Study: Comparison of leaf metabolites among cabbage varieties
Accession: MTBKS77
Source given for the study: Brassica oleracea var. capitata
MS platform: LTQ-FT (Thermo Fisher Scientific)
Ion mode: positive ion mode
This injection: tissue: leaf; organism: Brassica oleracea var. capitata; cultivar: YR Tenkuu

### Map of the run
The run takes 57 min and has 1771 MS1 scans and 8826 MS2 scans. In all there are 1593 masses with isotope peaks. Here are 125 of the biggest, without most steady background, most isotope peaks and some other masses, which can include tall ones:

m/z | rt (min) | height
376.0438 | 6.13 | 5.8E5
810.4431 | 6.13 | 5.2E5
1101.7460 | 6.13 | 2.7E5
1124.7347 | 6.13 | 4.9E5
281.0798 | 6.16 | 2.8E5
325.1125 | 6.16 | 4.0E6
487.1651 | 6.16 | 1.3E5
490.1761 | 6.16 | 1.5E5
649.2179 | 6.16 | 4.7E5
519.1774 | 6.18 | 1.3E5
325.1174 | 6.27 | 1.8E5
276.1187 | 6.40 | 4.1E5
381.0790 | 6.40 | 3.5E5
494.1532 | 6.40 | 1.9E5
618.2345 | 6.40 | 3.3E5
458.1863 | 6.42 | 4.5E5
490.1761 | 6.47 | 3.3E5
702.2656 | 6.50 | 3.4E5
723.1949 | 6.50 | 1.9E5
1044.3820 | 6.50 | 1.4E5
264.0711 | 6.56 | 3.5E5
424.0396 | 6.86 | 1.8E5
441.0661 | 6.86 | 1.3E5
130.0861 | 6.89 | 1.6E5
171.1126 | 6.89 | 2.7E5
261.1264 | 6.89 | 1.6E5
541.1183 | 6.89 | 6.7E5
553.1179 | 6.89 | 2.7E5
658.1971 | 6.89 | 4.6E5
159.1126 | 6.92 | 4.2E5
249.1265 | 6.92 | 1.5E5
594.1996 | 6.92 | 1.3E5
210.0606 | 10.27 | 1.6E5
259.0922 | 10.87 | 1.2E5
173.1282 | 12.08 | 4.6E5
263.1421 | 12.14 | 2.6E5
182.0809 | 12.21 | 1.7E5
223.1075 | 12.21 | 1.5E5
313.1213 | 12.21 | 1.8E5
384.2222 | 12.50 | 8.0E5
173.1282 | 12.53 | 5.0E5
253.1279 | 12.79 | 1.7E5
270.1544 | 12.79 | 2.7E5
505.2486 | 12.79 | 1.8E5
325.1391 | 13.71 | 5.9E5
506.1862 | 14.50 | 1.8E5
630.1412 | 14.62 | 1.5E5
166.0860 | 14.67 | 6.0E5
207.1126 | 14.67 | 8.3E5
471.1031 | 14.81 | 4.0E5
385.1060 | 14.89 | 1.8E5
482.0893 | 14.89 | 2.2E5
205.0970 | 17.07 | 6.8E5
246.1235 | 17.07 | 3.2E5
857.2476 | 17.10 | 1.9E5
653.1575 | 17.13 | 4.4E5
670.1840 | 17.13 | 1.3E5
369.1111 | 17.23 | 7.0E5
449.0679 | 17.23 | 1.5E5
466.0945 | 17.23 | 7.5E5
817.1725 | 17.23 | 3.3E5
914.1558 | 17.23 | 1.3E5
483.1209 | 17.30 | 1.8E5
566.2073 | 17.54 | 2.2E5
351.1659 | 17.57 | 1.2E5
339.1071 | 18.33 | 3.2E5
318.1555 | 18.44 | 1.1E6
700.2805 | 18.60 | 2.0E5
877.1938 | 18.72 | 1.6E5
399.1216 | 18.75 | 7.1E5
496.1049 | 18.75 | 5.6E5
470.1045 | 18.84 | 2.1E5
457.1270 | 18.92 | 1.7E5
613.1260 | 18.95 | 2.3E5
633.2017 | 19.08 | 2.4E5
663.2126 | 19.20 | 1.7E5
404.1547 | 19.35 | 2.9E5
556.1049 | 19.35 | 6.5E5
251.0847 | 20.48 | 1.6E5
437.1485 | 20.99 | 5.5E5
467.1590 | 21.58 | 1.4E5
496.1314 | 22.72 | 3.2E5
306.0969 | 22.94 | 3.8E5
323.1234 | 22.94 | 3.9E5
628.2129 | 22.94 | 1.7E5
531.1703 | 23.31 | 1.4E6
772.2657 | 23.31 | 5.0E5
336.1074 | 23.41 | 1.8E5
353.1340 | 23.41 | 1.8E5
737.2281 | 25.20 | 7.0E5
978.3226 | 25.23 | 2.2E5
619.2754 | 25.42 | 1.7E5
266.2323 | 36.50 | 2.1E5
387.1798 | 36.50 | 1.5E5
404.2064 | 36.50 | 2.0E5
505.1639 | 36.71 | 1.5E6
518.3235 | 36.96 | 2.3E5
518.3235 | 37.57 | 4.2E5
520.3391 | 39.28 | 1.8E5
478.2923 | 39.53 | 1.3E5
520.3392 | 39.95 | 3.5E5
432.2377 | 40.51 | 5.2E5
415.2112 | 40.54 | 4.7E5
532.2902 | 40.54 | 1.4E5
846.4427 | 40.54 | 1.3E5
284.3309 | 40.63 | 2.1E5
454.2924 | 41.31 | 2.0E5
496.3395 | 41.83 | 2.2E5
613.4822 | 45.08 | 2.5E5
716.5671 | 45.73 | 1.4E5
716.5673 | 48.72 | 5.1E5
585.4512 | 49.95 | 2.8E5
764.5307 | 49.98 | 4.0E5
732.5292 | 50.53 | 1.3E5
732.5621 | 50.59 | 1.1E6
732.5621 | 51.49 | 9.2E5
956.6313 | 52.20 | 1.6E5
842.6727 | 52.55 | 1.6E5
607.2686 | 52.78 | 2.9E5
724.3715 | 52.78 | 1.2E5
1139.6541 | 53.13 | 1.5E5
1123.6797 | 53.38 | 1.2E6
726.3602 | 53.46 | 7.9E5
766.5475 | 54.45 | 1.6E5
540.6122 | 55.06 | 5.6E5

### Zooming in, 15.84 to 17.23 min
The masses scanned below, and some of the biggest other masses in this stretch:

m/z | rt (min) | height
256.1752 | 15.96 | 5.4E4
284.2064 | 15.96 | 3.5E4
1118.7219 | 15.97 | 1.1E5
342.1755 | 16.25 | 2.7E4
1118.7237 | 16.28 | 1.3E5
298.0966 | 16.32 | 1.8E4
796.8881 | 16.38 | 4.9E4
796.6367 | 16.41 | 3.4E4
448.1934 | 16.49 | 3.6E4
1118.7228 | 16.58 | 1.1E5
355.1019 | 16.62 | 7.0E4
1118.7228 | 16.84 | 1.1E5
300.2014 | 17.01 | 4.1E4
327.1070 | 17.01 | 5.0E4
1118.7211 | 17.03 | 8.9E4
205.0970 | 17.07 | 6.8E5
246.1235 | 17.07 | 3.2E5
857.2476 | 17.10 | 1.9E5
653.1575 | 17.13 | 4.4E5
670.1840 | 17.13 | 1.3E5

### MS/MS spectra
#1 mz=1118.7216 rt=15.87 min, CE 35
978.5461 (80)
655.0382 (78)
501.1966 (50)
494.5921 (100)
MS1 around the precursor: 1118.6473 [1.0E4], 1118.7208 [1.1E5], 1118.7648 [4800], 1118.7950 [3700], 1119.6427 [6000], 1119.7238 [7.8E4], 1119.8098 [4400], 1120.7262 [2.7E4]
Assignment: Tentative composition C60H96N9O11+. Another ion of the same compound would help confirm this. Some main peaks are unassigned, so the spectrum may be mixed.

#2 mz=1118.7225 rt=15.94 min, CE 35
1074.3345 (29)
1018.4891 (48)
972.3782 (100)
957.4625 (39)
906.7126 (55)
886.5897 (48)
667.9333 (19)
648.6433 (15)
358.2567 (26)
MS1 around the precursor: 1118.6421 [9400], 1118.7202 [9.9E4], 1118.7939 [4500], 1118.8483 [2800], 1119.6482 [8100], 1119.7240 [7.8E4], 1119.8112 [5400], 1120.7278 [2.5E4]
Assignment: Tentative composition C60H96N9O11+. Another ion of the same compound would help confirm this. Some main peaks are unassigned, so the spectrum may be mixed.

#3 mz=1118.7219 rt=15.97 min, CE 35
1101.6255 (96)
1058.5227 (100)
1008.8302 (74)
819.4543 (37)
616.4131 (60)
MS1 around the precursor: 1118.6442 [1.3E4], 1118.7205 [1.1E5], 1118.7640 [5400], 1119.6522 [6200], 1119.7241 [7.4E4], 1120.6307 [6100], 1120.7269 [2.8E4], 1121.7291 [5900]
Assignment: Tentative composition C60H96N9O11+. Another ion of the same compound would help confirm this. Some main peaks are unassigned, so the spectrum may be mixed.

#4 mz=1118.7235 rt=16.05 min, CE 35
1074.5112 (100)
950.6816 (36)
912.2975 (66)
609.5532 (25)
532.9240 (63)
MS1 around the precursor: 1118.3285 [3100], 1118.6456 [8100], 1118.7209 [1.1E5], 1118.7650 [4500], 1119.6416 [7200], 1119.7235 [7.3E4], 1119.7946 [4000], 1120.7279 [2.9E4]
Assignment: Tentative composition C60H96N9O11+. Another ion of the same compound would help confirm this. Some main peaks are unassigned, so the spectrum may be mixed.

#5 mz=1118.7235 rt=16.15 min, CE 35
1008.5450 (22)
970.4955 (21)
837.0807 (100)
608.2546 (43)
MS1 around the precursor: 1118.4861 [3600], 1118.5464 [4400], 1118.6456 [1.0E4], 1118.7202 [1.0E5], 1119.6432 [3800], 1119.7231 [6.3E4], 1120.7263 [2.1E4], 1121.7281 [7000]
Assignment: Tentative composition C60H96N9O11+. Another ion of the same compound would help confirm this. Some main peaks are unassigned, so the spectrum may be mixed.

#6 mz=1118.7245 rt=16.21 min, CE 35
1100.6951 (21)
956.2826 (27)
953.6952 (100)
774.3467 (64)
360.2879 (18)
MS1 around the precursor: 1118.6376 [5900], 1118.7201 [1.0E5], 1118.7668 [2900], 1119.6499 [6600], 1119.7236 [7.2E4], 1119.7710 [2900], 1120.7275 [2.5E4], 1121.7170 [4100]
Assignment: Tentative composition C60H96N9O11+. Another ion of the same compound would help confirm this.

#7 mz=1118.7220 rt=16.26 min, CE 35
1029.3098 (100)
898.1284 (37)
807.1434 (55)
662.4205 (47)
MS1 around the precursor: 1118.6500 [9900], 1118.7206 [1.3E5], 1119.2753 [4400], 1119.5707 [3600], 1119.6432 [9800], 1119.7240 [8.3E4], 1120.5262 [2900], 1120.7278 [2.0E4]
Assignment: Tentative composition C60H96N9O11+. Another ion of the same compound would help confirm this. Some main peaks are unassigned, so the spectrum may be mixed.

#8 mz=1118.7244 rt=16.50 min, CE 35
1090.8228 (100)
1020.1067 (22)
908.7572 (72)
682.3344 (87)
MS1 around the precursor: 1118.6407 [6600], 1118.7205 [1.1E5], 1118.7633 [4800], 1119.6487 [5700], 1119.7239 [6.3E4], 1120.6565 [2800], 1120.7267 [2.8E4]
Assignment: The ion is C60H96N9O11+. Another ion of the same compound would help confirm this.
Peaks:
- 908.7572: C56H94N9O+

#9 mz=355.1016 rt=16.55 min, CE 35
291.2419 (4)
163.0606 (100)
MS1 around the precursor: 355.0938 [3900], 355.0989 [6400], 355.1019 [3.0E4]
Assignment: [M+H]+ of C16H18O9; probably Chlorogenic Acid, O=C(C=Cc1ccc(O)c(O)c1)OC1CC(O)(C(=O)O)CC(O)C1O or a near isomer. A better scan would help confirm this.
Ranked candidates for C16H18O9 [M+H]+:
- Chlorogenic Acid, O=C(C=Cc1ccc(O)c(O)c1)OC1CC(O)(C(=O)O)CC(O)C1O, p=0.43
- Cryptochlorogenic acid, O=C(C=Cc1ccc(O)c(O)c1)OC1C(O)CC(O)(C(=O)O)CC1O, p=0.10
- 1-Caffeoylquinic acid, O=C(C=Cc1ccc(O)c(O)c1)OC1(C(=O)O)CC(O)C(O)C(O)C1, p=0.08
- O=C(C=Cc1ccc(O)c(O)c1)OC1CC(O)C(C(=O)O)C(O)C1O, p=0.03
- O=C(C=Cc1ccc(O)c(O)c1)OC(=O)C1(O)CC(O)C(O)C(O)C1, p=0.03
- something else, p=0.33
Peaks:
- 163.0606: C6H11O5+

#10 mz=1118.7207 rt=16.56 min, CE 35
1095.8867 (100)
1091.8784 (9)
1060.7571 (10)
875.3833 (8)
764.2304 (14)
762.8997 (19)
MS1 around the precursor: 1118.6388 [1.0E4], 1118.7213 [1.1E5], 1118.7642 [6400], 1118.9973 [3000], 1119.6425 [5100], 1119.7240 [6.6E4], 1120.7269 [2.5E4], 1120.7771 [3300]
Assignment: Tentative composition C60H96N9O11+. Another ion of the same compound would help confirm this. Some main peaks are unassigned, so the spectrum may be mixed.

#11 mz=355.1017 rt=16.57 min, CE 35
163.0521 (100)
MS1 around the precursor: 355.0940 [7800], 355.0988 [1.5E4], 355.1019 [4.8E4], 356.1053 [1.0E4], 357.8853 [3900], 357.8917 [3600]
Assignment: The ion is C16H19O9+. A better scan would help confirm this. Some main peaks are unassigned, so the spectrum may be mixed.

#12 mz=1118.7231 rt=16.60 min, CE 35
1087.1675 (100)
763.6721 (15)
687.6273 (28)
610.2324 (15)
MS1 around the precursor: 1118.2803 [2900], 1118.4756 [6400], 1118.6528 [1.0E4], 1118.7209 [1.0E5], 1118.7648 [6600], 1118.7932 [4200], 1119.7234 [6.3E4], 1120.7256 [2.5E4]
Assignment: Tentative composition C60H96N9O11+. Another ion of the same compound would help confirm this. Some main peaks are unassigned, so the spectrum may be mixed.

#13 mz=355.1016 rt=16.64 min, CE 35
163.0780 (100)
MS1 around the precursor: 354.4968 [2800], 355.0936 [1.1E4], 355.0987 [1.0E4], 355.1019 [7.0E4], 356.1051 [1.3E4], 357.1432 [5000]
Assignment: The ion is C16H19O9+. A better scan would help confirm this. Some main peaks are unassigned, so the spectrum may be mixed.

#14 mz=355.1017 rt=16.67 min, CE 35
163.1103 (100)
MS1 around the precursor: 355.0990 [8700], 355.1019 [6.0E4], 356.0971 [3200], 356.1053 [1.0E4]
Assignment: [M+H]+ of C16H18O9; probably Chlorogenic Acid, O=C(C=Cc1ccc(O)c(O)c1)OC1CC(O)(C(=O)O)CC(O)C1O or a near isomer. A better scan would help confirm this.
Ranked candidates for C16H18O9 [M+H]+:
- Chlorogenic Acid, O=C(C=Cc1ccc(O)c(O)c1)OC1CC(O)(C(=O)O)CC(O)C1O, p=0.43
- Cryptochlorogenic acid, O=C(C=Cc1ccc(O)c(O)c1)OC1C(O)CC(O)(C(=O)O)CC1O, p=0.10
- 1-Caffeoylquinic acid, O=C(C=Cc1ccc(O)c(O)c1)OC1(C(=O)O)CC(O)C(O)C(O)C1, p=0.08
- O=C(C=Cc1ccc(O)c(O)c1)OC1CC(O)C(C(=O)O)C(O)C1O, p=0.03
- O=C(C=Cc1ccc(O)c(O)c1)OC(=O)C1(O)CC(O)C(O)C(O)C1, p=0.03
- something else, p=0.33
Peaks:
- 163.1103: C11H15O+

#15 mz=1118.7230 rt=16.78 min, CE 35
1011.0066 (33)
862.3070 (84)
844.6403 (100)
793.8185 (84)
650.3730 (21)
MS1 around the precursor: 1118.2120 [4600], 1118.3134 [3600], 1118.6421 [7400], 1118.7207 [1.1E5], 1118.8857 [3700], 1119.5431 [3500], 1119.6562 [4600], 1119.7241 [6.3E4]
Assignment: Tentative composition C60H96N9O11+. Another ion of the same compound would help confirm this. Some main peaks are unassigned, so the spectrum may be mixed.

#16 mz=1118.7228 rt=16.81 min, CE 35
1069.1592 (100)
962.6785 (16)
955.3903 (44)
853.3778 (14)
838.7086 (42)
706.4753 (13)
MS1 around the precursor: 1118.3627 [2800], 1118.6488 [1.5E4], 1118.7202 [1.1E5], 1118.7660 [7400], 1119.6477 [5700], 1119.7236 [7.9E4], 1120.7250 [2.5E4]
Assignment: Tentative composition C60H96N9O11+. Another ion of the same compound would help confirm this. Some main peaks are unassigned, so the spectrum may be mixed.

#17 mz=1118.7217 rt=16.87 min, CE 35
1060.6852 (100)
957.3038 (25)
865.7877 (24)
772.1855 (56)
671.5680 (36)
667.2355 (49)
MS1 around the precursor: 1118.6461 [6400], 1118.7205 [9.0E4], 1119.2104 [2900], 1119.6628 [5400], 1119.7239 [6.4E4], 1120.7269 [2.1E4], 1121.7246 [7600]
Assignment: Tentative composition C60H96N9O11+. Another ion of the same compound would help confirm this.
Peaks:
- 667.2355: C31H35N6O11+

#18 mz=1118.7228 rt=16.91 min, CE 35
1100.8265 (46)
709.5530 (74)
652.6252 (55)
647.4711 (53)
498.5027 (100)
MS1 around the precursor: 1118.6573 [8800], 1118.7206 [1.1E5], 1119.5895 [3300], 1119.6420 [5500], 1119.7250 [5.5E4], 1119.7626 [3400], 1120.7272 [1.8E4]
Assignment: Tentative composition C60H96N9O11+. Another ion of the same compound would help confirm this.

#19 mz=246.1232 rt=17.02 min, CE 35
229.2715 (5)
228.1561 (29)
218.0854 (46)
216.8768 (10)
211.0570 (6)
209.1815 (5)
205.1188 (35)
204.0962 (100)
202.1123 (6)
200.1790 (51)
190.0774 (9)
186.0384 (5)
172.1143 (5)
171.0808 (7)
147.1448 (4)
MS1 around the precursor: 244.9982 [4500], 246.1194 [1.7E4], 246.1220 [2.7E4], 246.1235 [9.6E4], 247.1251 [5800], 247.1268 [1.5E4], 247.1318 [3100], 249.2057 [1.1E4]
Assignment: Tentative composition C13H16N3O2+. A better scan would help confirm this. Some main peaks are unassigned, so the spectrum may be mixed.

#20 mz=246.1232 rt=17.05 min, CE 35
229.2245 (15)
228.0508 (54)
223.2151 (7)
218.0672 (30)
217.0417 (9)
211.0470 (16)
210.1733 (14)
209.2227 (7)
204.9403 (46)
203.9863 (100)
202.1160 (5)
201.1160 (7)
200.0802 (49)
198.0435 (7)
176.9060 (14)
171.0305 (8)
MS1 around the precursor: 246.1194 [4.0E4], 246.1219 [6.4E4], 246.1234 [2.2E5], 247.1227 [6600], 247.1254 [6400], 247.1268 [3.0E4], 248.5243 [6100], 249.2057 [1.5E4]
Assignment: Tentative composition C13H16N3O2+. A better scan would help confirm this. Some main peaks are unassigned, so the spectrum may be mixed.

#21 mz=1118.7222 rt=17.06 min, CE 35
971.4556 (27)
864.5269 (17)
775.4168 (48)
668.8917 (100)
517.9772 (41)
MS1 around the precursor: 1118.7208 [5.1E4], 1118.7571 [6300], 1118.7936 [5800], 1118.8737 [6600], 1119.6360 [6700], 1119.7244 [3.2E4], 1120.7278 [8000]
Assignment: Tentative composition C60H96N9O11+. Another ion of the same compound would help confirm this. Some main peaks are unassigned, so the spectrum may be mixed.

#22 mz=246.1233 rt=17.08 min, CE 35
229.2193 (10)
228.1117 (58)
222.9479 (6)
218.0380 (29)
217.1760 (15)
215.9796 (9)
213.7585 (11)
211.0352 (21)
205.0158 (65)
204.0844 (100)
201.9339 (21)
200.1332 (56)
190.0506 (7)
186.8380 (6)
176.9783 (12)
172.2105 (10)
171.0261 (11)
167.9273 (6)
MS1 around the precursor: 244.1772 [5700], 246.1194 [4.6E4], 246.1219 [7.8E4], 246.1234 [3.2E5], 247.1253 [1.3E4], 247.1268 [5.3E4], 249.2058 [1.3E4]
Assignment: Tentative composition C13H16N3O2+. A better scan would help confirm this. Some main peaks are unassigned, so the spectrum may be mixed.

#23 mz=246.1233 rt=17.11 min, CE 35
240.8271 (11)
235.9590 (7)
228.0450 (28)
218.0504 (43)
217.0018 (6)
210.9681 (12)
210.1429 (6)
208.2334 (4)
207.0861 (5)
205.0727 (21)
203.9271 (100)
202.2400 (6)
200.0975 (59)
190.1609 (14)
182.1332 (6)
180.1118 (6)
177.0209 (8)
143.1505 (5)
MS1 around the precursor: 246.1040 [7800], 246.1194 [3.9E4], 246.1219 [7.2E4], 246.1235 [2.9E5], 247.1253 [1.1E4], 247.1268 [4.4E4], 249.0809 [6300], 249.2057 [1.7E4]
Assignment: Tentative composition C13H16N3O2+. A better scan would help confirm this. Some main peaks are unassigned, so the spectrum may be mixed.

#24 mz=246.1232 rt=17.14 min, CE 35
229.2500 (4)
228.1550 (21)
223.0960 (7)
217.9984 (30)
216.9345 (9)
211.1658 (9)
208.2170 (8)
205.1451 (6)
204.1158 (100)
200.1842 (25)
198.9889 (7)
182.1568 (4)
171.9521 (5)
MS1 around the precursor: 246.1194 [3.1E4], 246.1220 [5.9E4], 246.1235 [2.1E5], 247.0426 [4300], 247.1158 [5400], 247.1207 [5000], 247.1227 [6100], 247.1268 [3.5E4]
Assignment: Tentative composition C13H16N3O2+. A better scan would help confirm this.

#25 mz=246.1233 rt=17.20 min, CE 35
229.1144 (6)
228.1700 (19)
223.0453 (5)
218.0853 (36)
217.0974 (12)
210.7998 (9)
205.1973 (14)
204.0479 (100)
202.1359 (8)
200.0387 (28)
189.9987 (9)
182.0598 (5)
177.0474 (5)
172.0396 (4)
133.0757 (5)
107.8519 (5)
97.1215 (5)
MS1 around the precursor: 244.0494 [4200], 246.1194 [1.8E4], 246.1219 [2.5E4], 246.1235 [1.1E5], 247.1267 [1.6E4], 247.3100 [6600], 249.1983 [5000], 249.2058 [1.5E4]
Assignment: Tentative composition C13H16N3O2+. A better scan would help confirm this. Some main peaks are unassigned, so the spectrum may be mixed.

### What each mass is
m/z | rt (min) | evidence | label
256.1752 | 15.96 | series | probably an ethoxylated polymer, one of a series 44.026 Da apart in neutral mass
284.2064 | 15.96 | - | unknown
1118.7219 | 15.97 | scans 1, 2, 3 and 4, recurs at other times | tentatively C60H96N9O11+ (the spectrum may be mixed) (perhaps background, or a peak's tail)
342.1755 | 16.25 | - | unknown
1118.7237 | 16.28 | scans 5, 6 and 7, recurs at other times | tentatively C60H96N9O11+ (the spectrum may be mixed) (perhaps background, or a peak's tail)
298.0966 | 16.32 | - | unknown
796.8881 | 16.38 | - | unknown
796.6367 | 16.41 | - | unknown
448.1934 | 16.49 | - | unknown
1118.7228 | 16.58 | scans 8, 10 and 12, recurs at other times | probably C60H96N9O11+ (perhaps background, or a peak's tail)
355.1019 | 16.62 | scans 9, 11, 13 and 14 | likely Chlorogenic Acid or an isomer, C16H18O9 [M+H]+
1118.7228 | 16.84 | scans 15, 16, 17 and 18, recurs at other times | tentatively C60H96N9O11+ (the spectrum may be mixed) (perhaps background, or a peak's tail)
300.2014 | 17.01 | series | probably an ethoxylated polymer, one of a series 44.026 Da apart in neutral mass
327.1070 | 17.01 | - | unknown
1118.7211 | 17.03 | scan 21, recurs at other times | tentatively C60H96N9O11+ (the spectrum may be mixed) (perhaps background, or a peak's tail)
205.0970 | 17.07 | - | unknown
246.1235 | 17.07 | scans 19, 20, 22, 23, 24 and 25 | tentatively C13H16N3O2+ (the spectrum may be mixed)
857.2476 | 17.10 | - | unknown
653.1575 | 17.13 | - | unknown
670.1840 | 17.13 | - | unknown